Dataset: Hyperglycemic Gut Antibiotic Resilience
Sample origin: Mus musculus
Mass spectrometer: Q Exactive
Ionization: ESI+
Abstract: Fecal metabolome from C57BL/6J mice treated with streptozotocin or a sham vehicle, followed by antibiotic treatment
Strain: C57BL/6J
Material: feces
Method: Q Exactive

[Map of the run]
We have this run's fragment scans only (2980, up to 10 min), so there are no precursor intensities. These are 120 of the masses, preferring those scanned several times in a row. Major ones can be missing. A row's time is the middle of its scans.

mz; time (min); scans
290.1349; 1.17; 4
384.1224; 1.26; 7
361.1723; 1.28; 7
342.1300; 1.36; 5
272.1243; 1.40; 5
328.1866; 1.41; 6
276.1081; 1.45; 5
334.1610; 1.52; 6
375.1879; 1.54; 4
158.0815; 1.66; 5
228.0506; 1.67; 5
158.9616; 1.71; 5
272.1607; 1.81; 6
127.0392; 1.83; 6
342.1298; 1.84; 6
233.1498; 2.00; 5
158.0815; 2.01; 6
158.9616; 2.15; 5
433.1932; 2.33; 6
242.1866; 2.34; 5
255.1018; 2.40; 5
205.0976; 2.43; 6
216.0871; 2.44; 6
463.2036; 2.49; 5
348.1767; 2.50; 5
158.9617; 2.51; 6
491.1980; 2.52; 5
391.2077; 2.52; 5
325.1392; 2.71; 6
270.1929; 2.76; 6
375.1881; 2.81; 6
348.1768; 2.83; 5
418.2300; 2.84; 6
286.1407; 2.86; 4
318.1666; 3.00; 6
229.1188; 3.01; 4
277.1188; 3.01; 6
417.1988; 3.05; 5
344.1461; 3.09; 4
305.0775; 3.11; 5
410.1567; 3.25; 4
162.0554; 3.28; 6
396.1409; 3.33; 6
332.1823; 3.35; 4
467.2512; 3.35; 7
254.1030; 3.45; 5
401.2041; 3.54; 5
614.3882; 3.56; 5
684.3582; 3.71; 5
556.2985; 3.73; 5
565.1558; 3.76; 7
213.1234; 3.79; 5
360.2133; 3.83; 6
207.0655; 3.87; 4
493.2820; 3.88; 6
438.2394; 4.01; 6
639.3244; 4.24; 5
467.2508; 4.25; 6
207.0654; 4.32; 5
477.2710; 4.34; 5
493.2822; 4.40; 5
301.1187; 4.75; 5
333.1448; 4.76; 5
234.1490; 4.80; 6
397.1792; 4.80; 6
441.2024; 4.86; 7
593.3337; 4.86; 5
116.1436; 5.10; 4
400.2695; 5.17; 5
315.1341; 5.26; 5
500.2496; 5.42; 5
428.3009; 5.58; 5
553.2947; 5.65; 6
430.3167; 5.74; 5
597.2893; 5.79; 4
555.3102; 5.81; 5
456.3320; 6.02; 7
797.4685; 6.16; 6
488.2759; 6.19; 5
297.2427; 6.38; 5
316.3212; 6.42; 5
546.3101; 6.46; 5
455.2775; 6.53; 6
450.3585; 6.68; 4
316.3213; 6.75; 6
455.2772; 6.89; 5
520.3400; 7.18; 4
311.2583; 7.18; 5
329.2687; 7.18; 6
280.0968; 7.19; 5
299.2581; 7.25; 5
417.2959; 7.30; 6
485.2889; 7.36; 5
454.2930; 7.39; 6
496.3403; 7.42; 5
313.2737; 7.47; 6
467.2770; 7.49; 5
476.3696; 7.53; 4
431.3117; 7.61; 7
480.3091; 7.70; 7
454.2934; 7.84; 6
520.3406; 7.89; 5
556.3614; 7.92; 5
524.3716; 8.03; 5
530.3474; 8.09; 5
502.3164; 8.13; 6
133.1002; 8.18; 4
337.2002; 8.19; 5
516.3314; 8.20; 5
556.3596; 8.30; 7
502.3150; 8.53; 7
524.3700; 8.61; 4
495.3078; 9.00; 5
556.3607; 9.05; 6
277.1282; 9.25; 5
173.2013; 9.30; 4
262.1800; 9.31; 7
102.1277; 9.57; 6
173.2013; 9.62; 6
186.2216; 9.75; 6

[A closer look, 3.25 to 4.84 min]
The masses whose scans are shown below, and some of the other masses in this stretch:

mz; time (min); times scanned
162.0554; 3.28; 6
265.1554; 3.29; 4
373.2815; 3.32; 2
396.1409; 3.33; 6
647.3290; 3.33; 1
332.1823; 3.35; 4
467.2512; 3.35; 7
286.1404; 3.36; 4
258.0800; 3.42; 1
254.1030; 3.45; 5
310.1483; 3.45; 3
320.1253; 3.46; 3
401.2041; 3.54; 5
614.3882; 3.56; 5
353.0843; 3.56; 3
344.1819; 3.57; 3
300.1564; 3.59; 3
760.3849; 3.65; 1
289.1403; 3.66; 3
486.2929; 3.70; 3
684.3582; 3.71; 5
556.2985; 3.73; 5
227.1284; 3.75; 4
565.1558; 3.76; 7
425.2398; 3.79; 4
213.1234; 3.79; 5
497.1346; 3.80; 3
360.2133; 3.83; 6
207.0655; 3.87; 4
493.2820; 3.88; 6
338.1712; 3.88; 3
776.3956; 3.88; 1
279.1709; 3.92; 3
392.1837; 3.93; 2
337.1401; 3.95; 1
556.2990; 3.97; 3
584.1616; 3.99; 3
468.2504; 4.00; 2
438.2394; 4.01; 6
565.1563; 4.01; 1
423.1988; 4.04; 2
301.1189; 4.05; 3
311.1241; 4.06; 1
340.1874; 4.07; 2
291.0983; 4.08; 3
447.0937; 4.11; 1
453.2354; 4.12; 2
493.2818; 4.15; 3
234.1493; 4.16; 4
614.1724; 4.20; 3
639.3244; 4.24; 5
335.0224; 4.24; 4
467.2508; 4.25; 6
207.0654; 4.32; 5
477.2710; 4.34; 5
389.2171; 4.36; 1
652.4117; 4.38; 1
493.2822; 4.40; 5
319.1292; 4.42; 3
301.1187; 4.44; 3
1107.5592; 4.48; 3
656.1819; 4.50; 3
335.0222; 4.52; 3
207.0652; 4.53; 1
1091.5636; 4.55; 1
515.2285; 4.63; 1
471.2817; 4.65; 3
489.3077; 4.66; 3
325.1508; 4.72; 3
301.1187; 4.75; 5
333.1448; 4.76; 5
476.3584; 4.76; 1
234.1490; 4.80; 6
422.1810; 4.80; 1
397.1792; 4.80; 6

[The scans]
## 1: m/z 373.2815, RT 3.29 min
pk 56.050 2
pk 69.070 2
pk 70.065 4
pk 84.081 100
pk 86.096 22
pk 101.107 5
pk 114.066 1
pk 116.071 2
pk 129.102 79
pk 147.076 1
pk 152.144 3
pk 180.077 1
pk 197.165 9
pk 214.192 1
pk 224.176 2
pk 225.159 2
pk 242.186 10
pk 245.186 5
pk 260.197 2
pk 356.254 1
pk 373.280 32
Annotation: Tentatively Leu-Lys-Leu, CC(C)CC(N)C(=O)NC(CCCCN)C(=O)NC(CC(C)C)C(=O)O or a related isomer (C18H36N4O4, [M+H]+). (p = 0.53). Class: Polypeptides.
Peak assignments:
m/z 70.065 C4H8N+
m/z 84.081 C5H10N+
m/z 86.096 C5H12N+
m/z 101.107 C5H13N2+
m/z 129.102 C6H13N2O+
m/z 197.165 C11H21N2O+ (C7H16N2O3 lost)
m/z 242.186 C12H24N3O2+ (C6H13NO2 lost)
m/z 245.186 C12H25N2O3+ (C6H12N2O lost)
m/z 373.280 precursor

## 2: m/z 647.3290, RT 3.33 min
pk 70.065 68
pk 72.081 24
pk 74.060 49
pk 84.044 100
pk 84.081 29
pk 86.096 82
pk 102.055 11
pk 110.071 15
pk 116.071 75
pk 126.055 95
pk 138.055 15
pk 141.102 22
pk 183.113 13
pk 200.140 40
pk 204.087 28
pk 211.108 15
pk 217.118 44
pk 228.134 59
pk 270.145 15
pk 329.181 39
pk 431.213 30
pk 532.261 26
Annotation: Candidate ion formulas, none certain: C32H47N4O10+, score 0.18. Fragments with one fitting formula: 141.102 C7H13N2O+, 138.055 C7H8NO2+, 126.055 C6H8NO2+, 116.071 C5H10NO2+, 110.071 C5H8N3+, 102.055 C4H8NO2+, 86.096 C5H12N+, 84.081 C5H10N+, 84.044 C4H6NO+, 74.060 C3H8NO+, 72.081 C4H10N+, 70.065 C4H8N+.

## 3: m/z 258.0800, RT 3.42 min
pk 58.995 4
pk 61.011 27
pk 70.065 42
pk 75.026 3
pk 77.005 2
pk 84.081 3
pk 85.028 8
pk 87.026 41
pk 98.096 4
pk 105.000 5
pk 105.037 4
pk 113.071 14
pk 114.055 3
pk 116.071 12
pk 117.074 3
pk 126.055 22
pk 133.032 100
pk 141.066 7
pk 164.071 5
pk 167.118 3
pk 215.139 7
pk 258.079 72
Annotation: Ion formula probably C11H16NO4S+. (p = 0.54).
Structure candidates for C11H15NO4S [M+H]+, most likely first:
CSCCC(C(=O)O)n1ccc(=O)c(O)c1C (0.35)
CSCCC(C(=O)O)n1c(C)cc(O)cc1=O (0.12)
not listed (0.53)
Peak assignments:
m/z 61.011 C2H5S+ (C9H11NO4 lost)
m/z 70.065 C4H8N+ (C7H8O4S lost)
m/z 85.028 C4H5O2+ (C7H11NO2S lost)
m/z 87.026 C4H7S+ (C7H9NO4 lost)
m/z 105.000 C3H5O2S+ (C8H11NO2 lost)
m/z 116.071 C5H10NO2+ (C6H6O2S lost)
m/z 126.055 C6H8NO2+ (C5H8O2S lost)
m/z 133.032 C5H9O2S+ (C6H7NO2 lost)
m/z 164.071 C9H10NO2+ (C2H6O2S lost)
m/z 258.079 precursor

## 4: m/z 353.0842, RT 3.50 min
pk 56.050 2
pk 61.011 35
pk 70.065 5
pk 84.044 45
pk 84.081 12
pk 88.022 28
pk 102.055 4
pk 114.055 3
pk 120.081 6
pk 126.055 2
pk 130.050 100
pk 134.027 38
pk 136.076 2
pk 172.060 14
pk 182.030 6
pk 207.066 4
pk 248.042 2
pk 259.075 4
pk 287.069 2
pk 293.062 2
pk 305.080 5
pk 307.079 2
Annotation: Ion C12H21N2O6S2+, likely [M+H]+ of C12H20N2O6S2; structure open. (p = 0.88). Class: Carboxylic acids and derivatives.
Structure candidates for C12H20N2O6S2 [M+H]+, most likely first:
CSCSCC(NC(=O)CCC(NC(C)=O)C(=O)O)C(=O)O (in silico) (0.17)
not listed (0.83)
Peak assignments:
m/z 61.011 C2H5S+
m/z 70.065 C4H8N+
m/z 84.044 C4H6NO+
m/z 84.081 C5H10N+
m/z 88.022 C3H6NS+
m/z 120.081 C8H10N+
m/z 130.050 C5H8NO3+
m/z 134.027 C4H8NO2S+
m/z 172.060 C7H10NO4+ (C5H11NO2S2 lost)
m/z 182.030 C5H12NO2S2+ (C7H9NO4 lost)
m/z 207.066 C11H11O4+
m/z 305.080 C11H17N2O6S+ (CH4S lost)

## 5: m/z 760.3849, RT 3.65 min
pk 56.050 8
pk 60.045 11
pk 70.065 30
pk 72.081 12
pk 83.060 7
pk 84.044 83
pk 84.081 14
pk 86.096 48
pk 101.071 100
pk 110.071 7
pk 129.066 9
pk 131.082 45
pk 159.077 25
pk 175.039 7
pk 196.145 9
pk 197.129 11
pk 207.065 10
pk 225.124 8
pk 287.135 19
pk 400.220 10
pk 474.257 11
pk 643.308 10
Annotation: Fragments with one fitting formula: 159.077 C6H11N2O3+, 131.082 C5H11N2O2+, 129.066 C5H9N2O2+, 110.071 C5H8N3+, 101.071 C4H9N2O+, 86.096 C5H12N+, 84.081 C5H10N+, 84.044 C4H6NO+, 83.060 C4H7N2+, 72.081 C4H10N+, 70.065 C4H8N+, 60.045 C2H6NO+, 56.050 C3H6N+.

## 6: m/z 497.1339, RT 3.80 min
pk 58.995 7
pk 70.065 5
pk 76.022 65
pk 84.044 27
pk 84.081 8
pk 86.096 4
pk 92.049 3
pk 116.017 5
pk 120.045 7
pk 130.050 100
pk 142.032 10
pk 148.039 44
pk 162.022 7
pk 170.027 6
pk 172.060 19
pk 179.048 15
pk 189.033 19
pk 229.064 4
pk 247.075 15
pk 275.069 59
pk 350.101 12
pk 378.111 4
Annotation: Ion C20H25N4O9S+, likely [M+H]+ of C20H24N4O9S; structure open. (p = 0.81). Class: Carboxylic acids and derivatives.
Peak assignments:
m/z 58.995 C2H3S+
m/z 70.065 C4H8N+
m/z 76.022 C2H6NS+
m/z 84.044 C4H6NO+
m/z 84.081 C5H10N+
m/z 116.017 C4H6NOS+
m/z 120.045 C7H6NO+
m/z 130.050 C5H8NO3+
m/z 142.032 C6H8NOS+
m/z 148.039 C8H6NO2+
m/z 162.022 C5H8NO3S+
m/z 170.027 C7H8NO2S+
m/z 172.060 C7H10NO4+
m/z 350.101 C12H20N3O7S+ (C8H5NO2 lost)

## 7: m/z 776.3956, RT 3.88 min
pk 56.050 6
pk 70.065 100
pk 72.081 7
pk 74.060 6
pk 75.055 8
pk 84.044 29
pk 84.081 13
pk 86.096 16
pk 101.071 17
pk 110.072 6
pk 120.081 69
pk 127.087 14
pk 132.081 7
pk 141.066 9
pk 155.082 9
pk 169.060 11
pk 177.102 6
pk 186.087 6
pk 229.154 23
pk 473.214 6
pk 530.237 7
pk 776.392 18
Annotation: Fragments with one fitting formula: 169.060 C7H9N2O3+, 155.082 C7H11N2O2+, 141.066 C6H9N2O2+, 132.081 C9H10N+, 127.087 C6H11N2O+, 120.081 C8H10N+, 110.072 C5H8N3+, 101.071 C4H9N2O+, 86.096 C5H12N+, 84.081 C5H10N+, 84.044 C4H6NO+, 75.055 C2H7N2O+, 74.060 C3H8NO+, 72.081 C4H10N+, 70.065 C4H8N+, 56.050 C3H6N+.

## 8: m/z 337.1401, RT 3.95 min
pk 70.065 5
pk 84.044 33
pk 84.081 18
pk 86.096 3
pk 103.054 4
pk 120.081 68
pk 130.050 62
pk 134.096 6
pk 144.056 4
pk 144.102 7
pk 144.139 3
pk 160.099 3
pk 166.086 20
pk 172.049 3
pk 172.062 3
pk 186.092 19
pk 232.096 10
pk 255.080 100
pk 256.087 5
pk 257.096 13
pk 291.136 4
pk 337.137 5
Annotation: Ion C16H21N2O6+, likely [M+H]+ of C16H20N2O6; structure open. (p = 0.96). Class: Carboxylic acids and derivatives.
Structure candidates for C16H20N2O6 [M+H]+, most likely first:
CC(=O)NC(CCC(=O)NC(Cc1ccccc1)C(=O)O)C(=O)O (in silico) (0.16)
CC(=O)NC(Cc1ccccc1)C(=O)NC(CCC(=O)O)C(=O)O (0.07)
not listed (0.77)
Peak assignments:
m/z 70.065 C4H8N+
m/z 84.044 C4H6NO+
m/z 84.081 C5H10N+
m/z 120.081 C8H10N+
m/z 130.050 C5H8NO3+
m/z 134.096 C9H12N+
m/z 144.102 C7H14NO2+ (C9H7NO4 lost)
m/z 166.086 C9H12NO2+ (C7H9NO4 lost)
m/z 186.092 C12H12NO+ (C4H9NO5 lost)
m/z 232.096 C13H14NO3+ (C3H7NO3 lost)
m/z 337.137 precursor

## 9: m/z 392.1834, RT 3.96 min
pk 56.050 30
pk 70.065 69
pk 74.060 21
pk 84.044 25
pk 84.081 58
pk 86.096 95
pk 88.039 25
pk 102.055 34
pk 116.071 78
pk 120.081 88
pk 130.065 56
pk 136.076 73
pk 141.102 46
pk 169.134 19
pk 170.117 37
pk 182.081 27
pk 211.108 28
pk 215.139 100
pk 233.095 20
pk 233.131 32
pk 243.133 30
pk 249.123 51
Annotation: Ion C16H30N3O6S+, likely [M+H]+ of C16H29N3O6S; structure open. (p = 0.89). Class: Polypeptides.
Peak assignments:
m/z 56.050 C3H6N+
m/z 70.065 C4H8N+
m/z 74.060 C3H8NO+
m/z 84.044 C4H6NO+
m/z 84.081 C5H10N+
m/z 86.096 C5H12N+
m/z 88.039 C3H6NO2+
m/z 102.055 C4H8NO2+
m/z 116.071 C5H10NO2+
m/z 120.081 C8H10N+
m/z 130.065 C9H8N+
m/z 136.076 C8H10NO+
m/z 141.102 C7H13N2O+
m/z 169.134 C9H17N2O+
m/z 170.117 C9H16NO2+
m/z 182.081 C9H12NO3+
m/z 211.108 C10H15N2O3+ (C6H15NO3S lost)
m/z 215.139 C10H19N2O3+ (C6H11NO3S lost)
m/z 233.095 C9H17N2O3S+ (C7H13NO3 lost)
m/z 233.131 C10H21N2O2S+ (C6H9NO4 lost)
m/z 243.133 C11H19N2O4+ (C5H11NO2S lost)
m/z 249.123 C13H17N2O3+

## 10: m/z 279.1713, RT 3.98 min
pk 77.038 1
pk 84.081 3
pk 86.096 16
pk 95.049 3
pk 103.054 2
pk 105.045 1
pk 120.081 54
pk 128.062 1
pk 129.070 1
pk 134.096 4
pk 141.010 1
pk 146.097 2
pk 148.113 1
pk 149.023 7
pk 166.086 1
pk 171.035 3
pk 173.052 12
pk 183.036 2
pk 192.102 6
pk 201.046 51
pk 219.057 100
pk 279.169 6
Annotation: Ion formula probably C15H23N2O3+.

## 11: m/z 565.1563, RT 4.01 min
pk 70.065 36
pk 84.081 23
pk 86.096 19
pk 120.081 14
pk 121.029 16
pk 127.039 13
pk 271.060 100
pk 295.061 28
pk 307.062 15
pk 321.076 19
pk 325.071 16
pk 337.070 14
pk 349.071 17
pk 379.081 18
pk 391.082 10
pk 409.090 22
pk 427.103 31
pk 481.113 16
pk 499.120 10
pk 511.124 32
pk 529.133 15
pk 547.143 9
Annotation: Candidate ion formulas, none certain: C27H25N4O10+, score 0.14. Precursor loses 2 H2O to 529.133, 3 H2O to 511.124. Fragments with one fitting formula: 127.039 C6H7O3+, 120.081 C8H10N+, 86.096 C5H12N+, 84.081 C5H10N+, 70.065 C4H8N+.

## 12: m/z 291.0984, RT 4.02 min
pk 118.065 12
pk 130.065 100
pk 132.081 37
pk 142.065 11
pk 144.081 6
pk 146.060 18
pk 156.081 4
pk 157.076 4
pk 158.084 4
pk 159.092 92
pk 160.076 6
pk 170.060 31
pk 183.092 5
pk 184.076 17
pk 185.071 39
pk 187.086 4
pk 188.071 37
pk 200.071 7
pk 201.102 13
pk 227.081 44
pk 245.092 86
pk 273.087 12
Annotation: Tentatively Malonyltryptophan, O=C(O)CC(=O)NC(Cc1c[nH]c2ccccc12)C(=O)O (C14H14N2O5, [M+H]+). (p = 0.68). Class: Carboxylic acids and derivatives.
Structure candidates for C14H14N2O5 [M+H]+, most likely first:
Malonyltryptophan, O=C(O)CC(=O)NC(Cc1c[nH]c2ccccc12)C(=O)O (0.68)
not listed (0.32)
Peak assignments:
m/z 118.065 C8H8N+ (C6H7NO5 lost)
m/z 130.065 C9H8N+ (C5H7NO5 lost)
m/z 132.081 C9H10N+ (C5H5NO5 lost)
m/z 142.065 C10H8N+ (C4H7NO5 lost)
m/z 144.081 C10H10N+ (C4H5NO5 lost)
m/z 146.060 C9H8NO+ (C5H7NO4 lost)
m/z 156.081 C11H10N+ (C3H5NO5 lost)
m/z 157.076 C10H9N2+ (C4H6O5 lost)
m/z 159.092 C10H11N2+ (C4H4O5 lost)
m/z 160.076 C10H10NO+ (C4H5NO4 lost)
m/z 170.060 C11H8NO+ (C3H7NO4 lost)
m/z 183.092 C12H11N2+ (C2H4O5 lost)
m/z 184.076 C12H10NO+ (C2H5NO4 lost)
m/z 185.071 C11H9N2O+ (C3H6O4 lost)
m/z 187.086 C11H11N2O+ (C3H4O4 lost)
m/z 188.071 C11H10NO2+ (C3H5NO3 lost)
m/z 200.071 C12H10NO2+ (C2H5NO3 lost)
m/z 201.102 C12H13N2O+ (C2H2O4 lost)
m/z 227.081 C13H11N2O2+ (CH2O2 + H2O lost)
m/z 245.092 C13H13N2O3+ (CH2O2 lost)
m/z 273.087 C14H13N2O4+ (H2O lost)

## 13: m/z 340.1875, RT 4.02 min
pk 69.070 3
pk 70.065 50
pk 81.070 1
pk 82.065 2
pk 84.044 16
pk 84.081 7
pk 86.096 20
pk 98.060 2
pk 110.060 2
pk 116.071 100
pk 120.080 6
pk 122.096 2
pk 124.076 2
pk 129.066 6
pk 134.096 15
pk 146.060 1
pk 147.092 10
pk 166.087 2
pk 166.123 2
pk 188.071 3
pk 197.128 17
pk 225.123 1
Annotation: Tentatively CCC(C)C(NC(=O)C1CCC(=O)N1)C(=O)N1CCCC1C(=O)O or a related isomer (C16H25N3O5, [M+H]+). (p = 0.58).
Peak assignments:
m/z 70.065 C4H8N+
m/z 84.044 C4H6NO+
m/z 84.081 C5H10N+
m/z 86.096 C5H12N+
m/z 116.071 C5H10NO2+
m/z 120.080 C8H10N+
m/z 129.066 C5H9N2O2+
m/z 134.096 C9H12N+
m/z 147.092 C9H11N2+ (C7H15NO5 lost)
m/z 197.128 C10H17N2O2+ (C6H9NO3 lost)

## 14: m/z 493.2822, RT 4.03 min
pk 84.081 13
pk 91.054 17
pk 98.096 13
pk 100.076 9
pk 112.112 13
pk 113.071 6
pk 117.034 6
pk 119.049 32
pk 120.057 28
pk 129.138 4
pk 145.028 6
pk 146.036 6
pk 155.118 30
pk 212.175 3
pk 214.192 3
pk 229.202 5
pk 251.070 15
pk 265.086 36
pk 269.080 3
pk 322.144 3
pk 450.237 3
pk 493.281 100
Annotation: Ion C28H37N4O4+, likely [M+H]+ of C28H36N4O4; structure open. (p = 0.77).
Structure candidates for C28H36N4O4 [M+H]+, most likely first:
O=C1C2c3cc(ccc3OC2c2ccc(O)cc2)C2CC(O)=NCCCN1CCCCNCCCN2 (0.24)
O=C1CC2NCCCNCCCCN(CCCN1)C(=O)C=Cc1ccc(O)c(c1)Oc1ccc2cc1 (0.20)
O=C1CC2NCCCNCCCCN(CCCN1)C(=O)C1c3c(cccc32)OC1c1ccc(O)cc1 (0.06)
O=C1CC2NCCCCNCCCN(CCCN1)C(=O)C1c3cc2ccc3OC1c1ccc(O)cc1 (0.03)
not listed (0.47)
Peak assignments:
m/z 84.081 C5H10N+
m/z 91.054 C7H7+
m/z 98.096 C6H12N+
m/z 100.076 C5H10NO+
m/z 112.112 C7H14N+
m/z 113.071 C5H9N2O+
m/z 117.034 C8H5O+
m/z 119.049 C8H7O+
m/z 120.057 C8H8O+•
m/z 129.138 C7H17N2+
m/z 145.028 C9H5O2+
m/z 146.036 C9H6O2+•
m/z 155.118 C8H15N2O+
m/z 212.175 C11H22N3O+
m/z 214.192 C11H24N3O+
m/z 229.202 C11H25N4O+
m/z 251.070 C16H11O3+
m/z 265.086 C17H13O3+
m/z 269.080 C16H13O4+
m/z 322.144 C20H20NO3+ (C8H17N3O lost)
m/z 450.237 C26H32N3O4+ (C2H5N lost)
m/z 493.281 precursor

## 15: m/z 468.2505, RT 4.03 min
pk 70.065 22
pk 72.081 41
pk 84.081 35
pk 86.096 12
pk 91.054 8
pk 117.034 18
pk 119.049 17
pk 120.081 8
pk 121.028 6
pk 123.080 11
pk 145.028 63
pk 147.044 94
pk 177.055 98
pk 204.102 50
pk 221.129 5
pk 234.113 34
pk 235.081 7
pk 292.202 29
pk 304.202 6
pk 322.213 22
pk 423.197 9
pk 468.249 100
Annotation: Ion C26H34N3O5+, likely [M+H]+ of C26H33N3O5; structure open. (p = 0.94).
Structure candidates for C26H33N3O5 [M+H]+, most likely first:
COc1cc(C=CC(=O)NCCCN(CCCCN)C(=O)C=Cc2ccc(O)cc2)ccc1O (0.22)
COc1cc(C=CC(=O)N(CCCCN)CCCNC(=O)C=Cc2ccc(O)cc2)ccc1O (0.21)
COc1cc(C=CC(=O)N(CCCN)CCCCNC(=O)C=Cc2ccc(O)cc2)ccc1O (0.05)
COc1cc(C=CC(=O)NCCCCNCCCNC(=O)C=Cc2ccc(O)cc2)ccc1O (0.03)
not listed (0.49)
Peak assignments:
m/z 70.065 C4H8N+
m/z 72.081 C4H10N+
m/z 84.081 C5H10N+
m/z 86.096 C5H12N+
m/z 91.054 C7H7+
m/z 117.034 C8H5O+
m/z 119.049 C8H7O+
m/z 120.081 C8H10N+
m/z 121.028 C7H5O2+
m/z 123.080 C8H11O+
m/z 145.028 C9H5O2+
m/z 147.044 C9H7O2+
m/z 177.055 C10H9O3+
m/z 204.102 C12H14NO2+
m/z 221.129 C12H17N2O2+
m/z 234.113 C13H16NO3+
m/z 292.202 C16H26N3O2+ (C10H8O3 lost)
m/z 304.202 C17H26N3O2+ (C9H8O3 lost)
m/z 322.213 C17H28N3O3+ (C9H6O2 lost)
m/z 468.249 precursor

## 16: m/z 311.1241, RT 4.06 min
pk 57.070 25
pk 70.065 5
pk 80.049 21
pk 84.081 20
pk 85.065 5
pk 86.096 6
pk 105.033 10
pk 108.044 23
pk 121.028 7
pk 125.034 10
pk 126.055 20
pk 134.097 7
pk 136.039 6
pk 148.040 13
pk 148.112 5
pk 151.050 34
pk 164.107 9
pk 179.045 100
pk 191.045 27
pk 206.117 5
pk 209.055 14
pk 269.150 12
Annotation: Ion C14H19N2O6+, likely [M+H]+ of C14H18N2O6; structure open. (p = 0.78).
Peak assignments:
m/z 57.070 C4H9+
m/z 70.065 C4H8N+
m/z 80.049 C5H6N+
m/z 84.081 C5H10N+
m/z 85.065 C5H9O+
m/z 86.096 C5H12N+
m/z 105.033 C7H5O+
m/z 108.044 C6H6NO+
m/z 121.028 C7H5O2+ (C7H14N2O4 lost)
m/z 125.034 C5H5N2O2+ (C9H14O4 lost)
m/z 126.055 C6H8NO2+ (C8H11NO4 lost)
m/z 134.097 C9H12N+ (C5H7NO6 lost)
m/z 136.039 C7H6NO2+ (C7H13NO4 lost)
m/z 148.040 C8H6NO2+ (C6H13NO4 lost)
m/z 148.112 C10H14N+ (C4H5NO6 lost)
m/z 151.050 C7H7N2O2+ (C7H12O4 lost)
m/z 164.107 C10H14NO+ (C4H5NO5 lost)
m/z 179.045 C8H7N2O3+ (C6H12O3 lost)
m/z 191.045 C9H7N2O3+ (C5H12O3 lost)
m/z 206.117 C12H16NO2+ (C2H3NO4 lost)
m/z 209.055 C9H9N2O4+ (C5H10O2 lost)

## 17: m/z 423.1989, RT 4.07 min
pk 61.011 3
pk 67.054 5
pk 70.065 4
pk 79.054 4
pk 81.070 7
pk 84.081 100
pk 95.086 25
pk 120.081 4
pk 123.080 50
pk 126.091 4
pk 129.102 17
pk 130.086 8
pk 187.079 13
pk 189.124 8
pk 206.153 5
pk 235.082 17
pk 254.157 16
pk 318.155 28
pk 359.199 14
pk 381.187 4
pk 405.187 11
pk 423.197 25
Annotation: Ion C18H35N2O5S2+, likely [M+H]+ of C18H34N2O5S2; structure open. (p = 0.81). Class: Carboxylic acids and derivatives.
Peak assignments:
m/z 67.054 C5H7+
m/z 81.070 C6H9+
m/z 84.081 C5H10N+
m/z 95.086 C7H11+
m/z 123.080 C8H11O+
m/z 129.102 C6H13N2O+
m/z 130.086 C6H12NO2+
m/z 187.079 C9H15O2S+
m/z 189.124 C8H17N2O3+
m/z 206.153 C13H20NO+
m/z 235.082 C10H19O2S2+ (C8H16N2O3 lost)
m/z 254.157 C14H24NOS+ (C4H11NO4S lost)
m/z 318.155 C15H28NO2S2+ (C3H7NO3 lost)
m/z 359.199 C17H31N2O4S+ (CH4OS lost)
m/z 405.187 C18H33N2O4S2+ (H2O lost)
m/z 423.197 precursor

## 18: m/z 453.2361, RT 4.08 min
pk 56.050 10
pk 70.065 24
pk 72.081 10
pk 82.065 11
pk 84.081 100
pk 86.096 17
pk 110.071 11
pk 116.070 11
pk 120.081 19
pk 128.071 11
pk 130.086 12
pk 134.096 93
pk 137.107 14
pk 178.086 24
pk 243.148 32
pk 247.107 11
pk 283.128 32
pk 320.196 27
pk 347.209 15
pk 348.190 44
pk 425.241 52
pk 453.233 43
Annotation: Candidate ion formulas, none certain: C24H34N2NaO5+, score 0.10. Precursor loses CO to 425.241. Fragments with one fitting formula: 137.107 C8H13N2+, 134.096 C9H12N+, 130.086 C6H12NO2+, 128.071 C6H10NO2+, 120.081 C8H10N+, 116.070 C5H10NO2+, 110.071 C5H8N3+, 86.096 C5H12N+, 84.081 C5H10N+, 82.065 C5H8N+, 72.081 C4H10N+, 70.065 C4H8N+, 56.050 C3H6N+.

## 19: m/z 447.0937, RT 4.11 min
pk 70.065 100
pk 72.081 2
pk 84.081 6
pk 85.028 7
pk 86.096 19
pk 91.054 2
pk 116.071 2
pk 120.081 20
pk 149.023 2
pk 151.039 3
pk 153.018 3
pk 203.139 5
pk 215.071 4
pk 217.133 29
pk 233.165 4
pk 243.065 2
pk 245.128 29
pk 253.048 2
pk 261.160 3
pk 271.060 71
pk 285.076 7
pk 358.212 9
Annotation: Fragments with one fitting formula: 120.081 C8H10N+, 86.096 C5H12N+, 85.028 C4H5O2+, 84.081 C5H10N+, 70.065 C4H8N+.

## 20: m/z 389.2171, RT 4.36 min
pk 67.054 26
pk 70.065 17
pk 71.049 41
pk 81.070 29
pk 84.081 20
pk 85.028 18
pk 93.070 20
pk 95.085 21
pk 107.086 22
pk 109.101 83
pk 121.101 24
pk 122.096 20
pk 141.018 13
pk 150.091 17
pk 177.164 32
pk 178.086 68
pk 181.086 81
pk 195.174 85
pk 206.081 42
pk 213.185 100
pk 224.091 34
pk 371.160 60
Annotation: Precursor loses C6H8O6 to 213.185. Fragments with one fitting formula: 150.091 C9H12NO+, 141.018 C6H5O4+, 122.096 C8H12N+, 121.101 C9H13+, 109.101 C8H13+, 107.086 C8H11+, 95.085 C7H11+, 93.070 C7H9+, 85.028 C4H5O2+, 84.081 C5H10N+, 81.070 C6H9+, 71.049 C4H7O+, 70.065 C4H8N+, 67.054 C5H7+.

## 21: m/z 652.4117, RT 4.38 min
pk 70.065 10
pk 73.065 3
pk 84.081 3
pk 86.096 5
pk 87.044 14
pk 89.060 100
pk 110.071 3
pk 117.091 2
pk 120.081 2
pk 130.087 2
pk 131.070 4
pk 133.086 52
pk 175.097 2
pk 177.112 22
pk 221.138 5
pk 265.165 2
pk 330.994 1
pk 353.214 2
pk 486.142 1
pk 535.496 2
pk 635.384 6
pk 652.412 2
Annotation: Ion formula probably C28H62NO15+. (p = 0.90). Class: Organooxygen compounds.
Peak assignments:
m/z 87.044 C4H7O2+
m/z 89.060 C4H9O2+
m/z 131.070 C6H11O3+
m/z 133.086 C6H13O3+
m/z 177.112 C8H17O4+
m/z 221.138 C10H21O5+
m/z 635.384 C28H59O15+ (NH3 lost)
m/z 652.412 precursor

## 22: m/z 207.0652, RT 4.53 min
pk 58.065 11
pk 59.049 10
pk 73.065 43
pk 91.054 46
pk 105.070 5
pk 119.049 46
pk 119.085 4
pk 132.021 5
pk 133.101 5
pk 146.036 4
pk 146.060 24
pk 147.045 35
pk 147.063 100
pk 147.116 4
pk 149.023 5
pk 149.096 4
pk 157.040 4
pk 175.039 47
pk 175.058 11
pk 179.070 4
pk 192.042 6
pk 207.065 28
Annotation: Tentatively Sinapic acid, COc1cc(C=CC(=O)O)cc(OC)c1O (C11H12O5, [M+H-H2O]+).

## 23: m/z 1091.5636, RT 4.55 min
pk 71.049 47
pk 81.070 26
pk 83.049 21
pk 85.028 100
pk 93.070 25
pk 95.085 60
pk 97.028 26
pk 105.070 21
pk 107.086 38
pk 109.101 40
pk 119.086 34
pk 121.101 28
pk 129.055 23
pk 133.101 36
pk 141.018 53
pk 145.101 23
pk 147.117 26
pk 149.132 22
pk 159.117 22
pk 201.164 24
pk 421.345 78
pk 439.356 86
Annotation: Tentatively Kudzusaponin SA3, CC1OC(OC2C(OC3C(OC4CCC5(C)C(CCC6(C)C5CC=C5C7CC(C)(C)C(O)C(OC8OCC(O)C(O)C8O)C7(C)CCC56C)C4(C)CO)OC(C(=O)O)C(O)C3O)OC(CO)C(O)C2O)C(O)C(O)C1O or a related isomer (C53H86O23, [M+H]+). (p = 0.52). Class: Prenol lipids.
Structure candidates for C53H86O23 [M+H]+, most likely first:
Kudzusaponin SA3, CC1OC(OC2C(OC3C(OC4CCC5(C)C(CCC6(C)C5CC=C5C7CC(C)(C)C(O)C(OC8OCC(O)C(O)C8O)C7(C)CCC56C)C4(C)CO)OC(C(=O)O)C(O)C3O)OC(CO)C(O)C2O)C(O)C(O)C1O (0.11)
CC1OC(OC2C(OC3C(OC4CCC5(C)C(CCC6(C)C5CC=C5C7CC(C)(CO)CC(O)C7(C)CCC56C)C4(C)CO)OC(C(=O)O)C(O)C3O)OC(CO)C(O)C2OC2OCC(O)C(O)C2O)C(O)C(O)C1O (0.04)
not listed (0.85)
Peak assignments:
m/z 71.049 C4H7O+
m/z 81.070 C6H9+
m/z 83.049 C5H7O+
m/z 85.028 C4H5O2+
m/z 93.070 C7H9+
m/z 95.085 C7H11+
m/z 97.028 C5H5O2+
m/z 105.070 C8H9+
m/z 107.086 C8H11+
m/z 109.101 C8H13+
m/z 119.086 C9H11+
m/z 121.101 C9H13+
m/z 129.055 C6H9O3+
m/z 133.101 C10H13+
m/z 141.018 C6H5O4+
m/z 145.101 C11H13+
m/z 147.117 C11H15+
m/z 149.132 C11H17+
m/z 159.117 C12H15+
m/z 201.164 C15H21+
m/z 421.345 C30H45O+
m/z 439.356 C30H47O2+

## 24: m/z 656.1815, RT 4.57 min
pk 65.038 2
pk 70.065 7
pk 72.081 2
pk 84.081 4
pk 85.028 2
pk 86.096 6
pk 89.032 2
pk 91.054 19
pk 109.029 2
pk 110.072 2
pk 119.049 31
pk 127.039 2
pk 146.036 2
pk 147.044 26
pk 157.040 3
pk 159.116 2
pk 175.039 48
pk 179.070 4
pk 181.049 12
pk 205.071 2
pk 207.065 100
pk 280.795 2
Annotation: Ion C28H34NO17+, likely [M+NH4]+ of C28H30O17; structure open. (p = 0.76). Class: Organooxygen compounds.
Peak assignments:
m/z 91.054 C7H7+
m/z 119.049 C8H7O+
m/z 147.044 C9H7O2+
m/z 175.039 C10H7O3+
m/z 181.049 C9H9O4+
m/z 207.065 C11H11O4+

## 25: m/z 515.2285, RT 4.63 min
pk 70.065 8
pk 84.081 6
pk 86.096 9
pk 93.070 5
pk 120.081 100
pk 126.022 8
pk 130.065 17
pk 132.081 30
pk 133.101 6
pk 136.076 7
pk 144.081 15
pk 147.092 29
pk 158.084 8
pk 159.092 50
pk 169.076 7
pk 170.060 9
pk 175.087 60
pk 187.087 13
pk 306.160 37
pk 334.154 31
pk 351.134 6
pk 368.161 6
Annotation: [M+H]+ of C29H30N4O5; probably NC(Cc1ccccc1)C(=O)NC(Cc1c[nH]c2ccccc12)C(=O)NC(Cc1ccc(O)cc1)C(=O)O or a near isomer. (p = 0.76). Class: Polypeptides.
Peak assignments:
m/z 70.065 C4H8N+
m/z 84.081 C5H10N+
m/z 86.096 C5H12N+
m/z 93.070 C7H9+
m/z 120.081 C8H10N+
m/z 130.065 C9H8N+
m/z 132.081 C9H10N+
m/z 133.101 C10H13+
m/z 136.076 C8H10NO+
m/z 144.081 C10H10N+
m/z 147.092 C9H11N2+
m/z 159.092 C10H11N2+
m/z 169.076 C11H9N2+
m/z 170.060 C11H8NO+
m/z 175.087 C10H11N2O+
m/z 187.087 C11H11N2O+
m/z 306.160 C19H20N3O+
m/z 334.154 C20H20N3O2+ (C9H11NO3 lost)
m/z 351.134 C20H19N2O4+ (C9H12N2O lost)
m/z 368.161 C20H22N3O4+ (C9H9NO lost)

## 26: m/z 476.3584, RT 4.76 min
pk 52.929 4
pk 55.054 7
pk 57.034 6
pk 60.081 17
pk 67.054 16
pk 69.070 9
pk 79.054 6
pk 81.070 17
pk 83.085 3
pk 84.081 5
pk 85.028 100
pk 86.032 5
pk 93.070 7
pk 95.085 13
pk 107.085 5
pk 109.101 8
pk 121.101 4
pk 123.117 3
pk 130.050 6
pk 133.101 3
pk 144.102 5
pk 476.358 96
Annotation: Tentatively the lipid CAR 18:0;O3 (C25H49NO7, [M+H]+). (p = 0.80).
Peak assignments:
m/z 55.054 C4H7+
m/z 57.034 C3H5O+
m/z 60.081 C3H10N+
m/z 67.054 C5H7+
m/z 69.070 C5H9+
m/z 79.054 C6H7+
m/z 81.070 C6H9+
m/z 84.081 C5H10N+
m/z 85.028 C4H5O2+
m/z 93.070 C7H9+
m/z 95.085 C7H11+
m/z 107.085 C8H11+
m/z 109.101 C8H13+
m/z 121.101 C9H13+
m/z 130.050 C5H8NO3+
m/z 144.102 C7H14NO2+
m/z 476.358 precursor

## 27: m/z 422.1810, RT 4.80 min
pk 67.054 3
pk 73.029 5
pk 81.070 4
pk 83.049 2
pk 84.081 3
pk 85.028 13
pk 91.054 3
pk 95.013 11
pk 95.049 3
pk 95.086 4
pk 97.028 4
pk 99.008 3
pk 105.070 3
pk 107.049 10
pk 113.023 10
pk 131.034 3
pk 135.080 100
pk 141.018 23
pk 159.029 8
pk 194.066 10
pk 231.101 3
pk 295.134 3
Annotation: [M+NH4]+ of C21H24O8; probably Bisphenol A mono-B-D-glucuronide, CC(C)(c1ccc(O)cc1)c1ccc(OC2OC(C(=O)O)C(O)C(O)C2O)cc1 or a near isomer. (p = 0.82). Class: Organooxygen compounds.
Peak assignments:
m/z 73.029 C3H5O2+
m/z 85.028 C4H5O2+
m/z 95.013 C5H3O2+
m/z 107.049 C7H7O+
m/z 113.023 C5H5O3+
m/z 135.080 C9H11O+
m/z 141.018 C6H5O4+
m/z 159.029 C6H7O5+
m/z 194.066 C6H12NO6+

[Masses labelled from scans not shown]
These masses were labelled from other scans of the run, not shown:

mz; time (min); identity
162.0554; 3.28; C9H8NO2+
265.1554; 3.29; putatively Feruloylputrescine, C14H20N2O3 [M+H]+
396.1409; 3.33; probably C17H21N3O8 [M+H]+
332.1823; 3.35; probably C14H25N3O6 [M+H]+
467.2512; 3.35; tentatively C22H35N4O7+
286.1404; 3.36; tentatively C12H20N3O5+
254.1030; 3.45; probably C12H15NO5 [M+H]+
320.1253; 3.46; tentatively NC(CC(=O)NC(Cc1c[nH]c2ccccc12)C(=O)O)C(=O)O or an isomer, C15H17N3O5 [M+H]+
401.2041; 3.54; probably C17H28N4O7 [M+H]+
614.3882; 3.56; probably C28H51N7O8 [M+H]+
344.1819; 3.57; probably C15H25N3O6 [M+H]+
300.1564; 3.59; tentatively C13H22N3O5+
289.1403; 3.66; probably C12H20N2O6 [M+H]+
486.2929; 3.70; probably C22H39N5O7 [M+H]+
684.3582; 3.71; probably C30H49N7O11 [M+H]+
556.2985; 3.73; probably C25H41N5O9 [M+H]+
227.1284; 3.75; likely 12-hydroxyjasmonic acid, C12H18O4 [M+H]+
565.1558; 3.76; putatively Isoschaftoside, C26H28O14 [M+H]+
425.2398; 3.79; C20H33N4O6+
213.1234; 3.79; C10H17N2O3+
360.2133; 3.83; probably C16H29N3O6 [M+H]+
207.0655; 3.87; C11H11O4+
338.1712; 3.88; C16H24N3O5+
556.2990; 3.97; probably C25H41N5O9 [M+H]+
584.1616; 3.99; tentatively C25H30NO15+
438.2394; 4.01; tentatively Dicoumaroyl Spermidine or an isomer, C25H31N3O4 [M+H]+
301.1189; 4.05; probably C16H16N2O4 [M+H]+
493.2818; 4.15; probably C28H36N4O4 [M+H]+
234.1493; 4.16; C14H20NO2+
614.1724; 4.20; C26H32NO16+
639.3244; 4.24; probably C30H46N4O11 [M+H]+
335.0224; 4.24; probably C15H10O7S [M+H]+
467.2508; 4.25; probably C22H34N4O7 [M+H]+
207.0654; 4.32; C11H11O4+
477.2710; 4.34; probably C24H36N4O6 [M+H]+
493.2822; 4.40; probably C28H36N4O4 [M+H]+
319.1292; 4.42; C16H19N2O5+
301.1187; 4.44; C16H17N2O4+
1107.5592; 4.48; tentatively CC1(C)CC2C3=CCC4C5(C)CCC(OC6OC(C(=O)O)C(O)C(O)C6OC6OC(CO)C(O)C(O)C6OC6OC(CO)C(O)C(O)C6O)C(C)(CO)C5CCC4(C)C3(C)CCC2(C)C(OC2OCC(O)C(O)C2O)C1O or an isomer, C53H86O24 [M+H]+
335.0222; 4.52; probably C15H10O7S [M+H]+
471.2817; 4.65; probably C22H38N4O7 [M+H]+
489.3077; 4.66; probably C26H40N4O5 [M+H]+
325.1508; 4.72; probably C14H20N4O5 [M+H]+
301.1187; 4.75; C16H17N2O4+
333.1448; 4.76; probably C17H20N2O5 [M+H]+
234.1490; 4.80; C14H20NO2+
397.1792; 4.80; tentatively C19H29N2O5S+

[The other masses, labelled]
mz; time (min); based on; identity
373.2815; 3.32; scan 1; tentatively Leu-Lys-Leu or an isomer, C18H36N4O4 [M+H]+
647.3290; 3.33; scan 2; unknown
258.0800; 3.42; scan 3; tentatively C11H16NO4S+
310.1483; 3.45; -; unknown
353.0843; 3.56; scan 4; probably C12H20N2O6S2 [M+H]+
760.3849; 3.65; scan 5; unknown
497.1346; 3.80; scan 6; probably C20H24N4O9S [M+H]+
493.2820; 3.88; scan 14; probably C28H36N4O4 [M+H]+
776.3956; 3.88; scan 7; unknown
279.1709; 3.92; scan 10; tentatively C15H23N2O3+
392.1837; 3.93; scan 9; probably C16H29N3O6S [M+H]+
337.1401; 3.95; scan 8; probably C16H20N2O6 [M+H]+
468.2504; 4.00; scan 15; probably C26H33N3O5 [M+H]+
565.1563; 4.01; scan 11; unknown
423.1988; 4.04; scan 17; probably C18H34N2O5S2 [M+H]+
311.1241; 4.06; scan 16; probably C14H18N2O6 [M+H]+
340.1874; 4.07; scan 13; tentatively CCC(C)C(NC(=O)C1CCC(=O)N1)C(=O)N1CCCC1C(=O)O or an isomer, C16H25N3O5 [M+H]+
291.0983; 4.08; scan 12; tentatively Malonyltryptophan, C14H14N2O5 [M+H]+
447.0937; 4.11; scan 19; unknown
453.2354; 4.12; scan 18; unknown
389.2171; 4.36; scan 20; unknown
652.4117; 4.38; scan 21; tentatively C28H62NO15+
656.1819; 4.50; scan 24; probably C28H30O17 [M+NH4]+
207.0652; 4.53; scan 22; tentatively Sinapic acid, C11H12O5 [M+H-H2O]+
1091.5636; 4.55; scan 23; tentatively Kudzusaponin SA3 or an isomer, C53H86O23 [M+H]+
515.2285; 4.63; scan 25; likely NC(Cc1ccccc1)C(=O)NC(Cc1c[nH]c2ccccc12)C(=O)NC(Cc1ccc(O)cc1)C(=O)O or an isomer, C29H30N4O5 [M+H]+
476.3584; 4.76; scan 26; tentatively CAR 18:0;O3, C25H49NO7 [M+H]+
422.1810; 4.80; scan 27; likely Bisphenol A mono-B-D-glucuronide or an isomer, C21H24O8 [M+NH4]+